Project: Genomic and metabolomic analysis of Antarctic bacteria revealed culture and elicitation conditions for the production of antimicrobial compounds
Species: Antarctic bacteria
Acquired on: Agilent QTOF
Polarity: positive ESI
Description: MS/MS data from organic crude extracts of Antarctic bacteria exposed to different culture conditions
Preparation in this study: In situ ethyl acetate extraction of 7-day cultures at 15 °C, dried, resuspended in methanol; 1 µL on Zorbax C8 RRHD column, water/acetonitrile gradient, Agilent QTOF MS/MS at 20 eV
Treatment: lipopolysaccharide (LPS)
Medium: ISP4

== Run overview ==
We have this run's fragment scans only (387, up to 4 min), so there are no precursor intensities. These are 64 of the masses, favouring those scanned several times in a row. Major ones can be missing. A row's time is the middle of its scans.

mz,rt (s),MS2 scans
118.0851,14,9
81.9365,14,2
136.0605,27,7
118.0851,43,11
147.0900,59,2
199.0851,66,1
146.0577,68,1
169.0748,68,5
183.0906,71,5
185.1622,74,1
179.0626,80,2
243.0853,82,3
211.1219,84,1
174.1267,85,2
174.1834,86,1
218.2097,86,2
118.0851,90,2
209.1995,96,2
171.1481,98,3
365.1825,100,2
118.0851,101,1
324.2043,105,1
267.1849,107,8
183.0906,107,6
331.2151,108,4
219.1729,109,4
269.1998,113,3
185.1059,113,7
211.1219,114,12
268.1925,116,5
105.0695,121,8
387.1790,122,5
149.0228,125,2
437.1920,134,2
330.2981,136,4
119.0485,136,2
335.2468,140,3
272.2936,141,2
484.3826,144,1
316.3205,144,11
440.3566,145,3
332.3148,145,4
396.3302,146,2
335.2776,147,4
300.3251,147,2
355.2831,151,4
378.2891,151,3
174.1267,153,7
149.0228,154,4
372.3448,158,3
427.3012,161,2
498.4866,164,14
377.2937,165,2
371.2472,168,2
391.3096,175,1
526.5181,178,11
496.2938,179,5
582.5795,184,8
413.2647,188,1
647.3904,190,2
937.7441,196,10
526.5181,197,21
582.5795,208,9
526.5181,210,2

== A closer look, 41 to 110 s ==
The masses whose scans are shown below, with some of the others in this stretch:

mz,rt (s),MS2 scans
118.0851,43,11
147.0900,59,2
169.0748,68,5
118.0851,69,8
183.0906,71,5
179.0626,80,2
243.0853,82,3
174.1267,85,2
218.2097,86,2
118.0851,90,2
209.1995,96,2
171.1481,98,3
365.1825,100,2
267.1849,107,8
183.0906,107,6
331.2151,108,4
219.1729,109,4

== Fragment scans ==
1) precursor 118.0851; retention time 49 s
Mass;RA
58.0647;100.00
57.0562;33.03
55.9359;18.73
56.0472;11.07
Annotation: Ion formula C5H12NO2+; adduct and structure open. Class: Carboxylic acids and derivatives.
Annotated peaks:
- 58.0647 C3H8N+

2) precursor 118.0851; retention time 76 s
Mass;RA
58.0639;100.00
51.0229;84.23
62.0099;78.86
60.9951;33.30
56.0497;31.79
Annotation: Ion formula C5H12NO2+; adduct and structure open.
Annotated peaks:
- 51.0229 C4H3+
- 56.0497 C3H6N+
- 58.0639 C3H8N+

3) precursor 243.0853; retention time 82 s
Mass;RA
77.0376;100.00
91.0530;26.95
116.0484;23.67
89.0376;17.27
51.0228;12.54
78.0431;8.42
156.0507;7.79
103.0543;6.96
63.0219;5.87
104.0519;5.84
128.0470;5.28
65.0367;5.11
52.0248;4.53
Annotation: lumichrome, C12H10N4O2, [M+H]+, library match (level 2). SMILES O=c1[nH]c(=O)c2nc3cc(C)c(C)cc3nc2[nH]1.
Annotated peaks:
- 51.0228 C4H3+
- 63.0219 C5H3+
- 65.0367 C5H5+
- 77.0376 C6H5+ phenyl
- 89.0376 C7H5+
- 91.0530 C7H7+
- 103.0543 C8H7+
- 116.0484 C8H6N+

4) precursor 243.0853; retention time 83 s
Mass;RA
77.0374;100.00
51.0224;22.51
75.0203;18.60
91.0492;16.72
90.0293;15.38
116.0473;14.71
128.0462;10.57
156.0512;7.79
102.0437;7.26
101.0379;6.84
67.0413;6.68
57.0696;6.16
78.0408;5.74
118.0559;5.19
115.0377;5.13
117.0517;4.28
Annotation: Best structure, with high confidence: lumichrome, Cc1cc2nc3[nH]c(=O)[nH]c(=O)c3nc2cc1C (C12H10N4O2, [M+H]+). Class: Pteridines and derivatives.
Annotated peaks:
- 51.0224 C4H3+
- 77.0374 C6H5+ phenyl
- 101.0379 C8H5+
- 128.0462 C4H6N3O2+
Candidates for C12H10N4O2 [M+H]+, with the chance of each:
- lumichrome, Cc1cc2nc3[nH]c(=O)[nH]c(=O)c3nc2cc1C (0.94)
- not listed (0.06)

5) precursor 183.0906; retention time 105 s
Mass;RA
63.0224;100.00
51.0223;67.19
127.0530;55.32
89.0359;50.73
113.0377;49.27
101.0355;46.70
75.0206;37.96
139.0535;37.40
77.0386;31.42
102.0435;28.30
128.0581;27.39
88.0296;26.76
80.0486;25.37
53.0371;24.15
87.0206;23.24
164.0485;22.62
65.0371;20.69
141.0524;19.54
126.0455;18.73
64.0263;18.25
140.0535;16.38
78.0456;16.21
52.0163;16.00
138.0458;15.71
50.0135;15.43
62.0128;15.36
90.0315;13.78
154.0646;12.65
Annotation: Likely formula C12H10N2 ([M+H]+, ion C12H11N2+).
Annotated peaks:
- 51.0223 C4H3+
- 53.0371 C4H5+
- 63.0224 C5H3+
- 65.0371 C5H5+
- 77.0386 C6H5+
- 80.0486 C5H6N+
- 113.0377 C9H5+
- 127.0530 C10H7+
- 139.0535 C11H7+
- 154.0646 C11H8N+
Candidates for C12H10N2 [M+H]+, with the chance of each:
- 5,10-dihydrophenazine, c1ccc2c(c1)Nc1ccccc1N2 (0.07)
- 9H-carbazol-3-amine, Nc1ccc2[nH]c3ccccc3c2c1 (0.05)
- not listed (0.88)

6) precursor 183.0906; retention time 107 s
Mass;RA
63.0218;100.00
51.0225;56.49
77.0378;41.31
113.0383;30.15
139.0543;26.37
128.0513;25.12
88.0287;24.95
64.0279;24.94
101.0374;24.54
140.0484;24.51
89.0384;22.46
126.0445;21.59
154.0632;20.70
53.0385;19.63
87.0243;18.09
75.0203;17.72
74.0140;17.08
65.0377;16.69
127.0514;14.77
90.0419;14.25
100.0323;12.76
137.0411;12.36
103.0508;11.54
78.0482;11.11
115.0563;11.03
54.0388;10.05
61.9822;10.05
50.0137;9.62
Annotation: Likely formula C12H10N2 ([M+H]+, ion C12H11N2+).
Annotated peaks:
- 51.0225 C4H3+
- 53.0385 C4H5+
- 63.0218 C5H3+
- 65.0377 C5H5+
- 77.0378 C6H5+
- 89.0384 C7H5+
- 101.0374 C8H5+
- 113.0383 C9H5+
- 139.0543 C11H7+
- 140.0484 C10H6N+
- 154.0632 C11H8N+
Candidates for C12H10N2 [M+H]+, with the chance of each:
- 5,10-dihydrophenazine, c1ccc2c(c1)Nc1ccccc1N2 (0.07)
- 9H-carbazol-3-amine, Nc1ccc2[nH]c3ccccc3c2c1 (0.05)
- not listed (0.88)

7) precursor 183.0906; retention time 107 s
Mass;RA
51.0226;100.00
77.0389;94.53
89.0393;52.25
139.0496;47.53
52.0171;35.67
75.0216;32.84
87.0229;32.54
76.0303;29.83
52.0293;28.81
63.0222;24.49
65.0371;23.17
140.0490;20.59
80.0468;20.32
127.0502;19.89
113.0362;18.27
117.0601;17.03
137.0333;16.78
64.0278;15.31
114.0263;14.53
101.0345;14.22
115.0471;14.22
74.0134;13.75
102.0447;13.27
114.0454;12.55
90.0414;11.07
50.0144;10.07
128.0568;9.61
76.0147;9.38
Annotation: Likely formula C12H10N2 ([M+H]+, ion C12H11N2+).
Annotated peaks:
- 51.0226 C4H3+
- 52.0171 C3H2N+
- 63.0222 C5H3+
- 65.0371 C5H5+
- 77.0389 C6H5+
- 89.0393 C7H5+
- 140.0490 C10H6N+
Candidates for C12H10N2 [M+H]+, with the chance of each:
- 5,10-dihydrophenazine, c1ccc2c(c1)Nc1ccccc1N2 (0.07)
- 9H-carbazol-3-amine, Nc1ccc2[nH]c3ccccc3c2c1 (0.05)
- not listed (0.88)

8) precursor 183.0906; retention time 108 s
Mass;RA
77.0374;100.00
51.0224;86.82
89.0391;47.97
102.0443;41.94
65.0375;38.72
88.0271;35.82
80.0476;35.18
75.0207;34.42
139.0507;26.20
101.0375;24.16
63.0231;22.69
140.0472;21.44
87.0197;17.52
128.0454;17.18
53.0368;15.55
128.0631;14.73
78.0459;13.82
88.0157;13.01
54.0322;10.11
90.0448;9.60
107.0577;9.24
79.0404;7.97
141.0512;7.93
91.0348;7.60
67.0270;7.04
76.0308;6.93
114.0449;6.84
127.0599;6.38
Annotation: Likely formula C12H10N2 ([M+H]+, ion C12H11N2+).
Annotated peaks:
- 51.0224 C4H3+
- 53.0368 C4H5+
- 54.0322 C3H4N+
- 63.0231 C5H3+
- 65.0375 C5H5+
- 77.0374 C6H5+
- 80.0476 C5H6N+
- 89.0391 C7H5+
- 101.0375 C8H5+
Candidates for C12H10N2 [M+H]+, with the chance of each:
- 5,10-dihydrophenazine, c1ccc2c(c1)Nc1ccccc1N2 (0.07)
- 9H-carbazol-3-amine, Nc1ccc2[nH]c3ccccc3c2c1 (0.05)
- not listed (0.88)

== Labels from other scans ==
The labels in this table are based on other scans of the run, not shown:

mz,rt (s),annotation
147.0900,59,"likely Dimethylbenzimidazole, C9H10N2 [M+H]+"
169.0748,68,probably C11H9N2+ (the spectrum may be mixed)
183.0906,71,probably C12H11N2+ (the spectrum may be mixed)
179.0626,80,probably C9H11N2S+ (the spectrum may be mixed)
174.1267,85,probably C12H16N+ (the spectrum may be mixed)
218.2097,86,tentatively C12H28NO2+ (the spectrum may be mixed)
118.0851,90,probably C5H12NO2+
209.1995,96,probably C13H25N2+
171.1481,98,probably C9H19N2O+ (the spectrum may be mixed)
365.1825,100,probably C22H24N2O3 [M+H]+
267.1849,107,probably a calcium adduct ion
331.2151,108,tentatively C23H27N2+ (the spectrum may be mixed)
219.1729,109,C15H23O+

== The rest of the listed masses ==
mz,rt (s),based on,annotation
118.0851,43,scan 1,C5H12NO2+
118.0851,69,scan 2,C5H12NO2+
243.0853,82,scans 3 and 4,"putatively lumichrome, C12H10N4O2 [M+H]+"
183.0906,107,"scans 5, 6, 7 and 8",probably C12H10N2 [M+H]+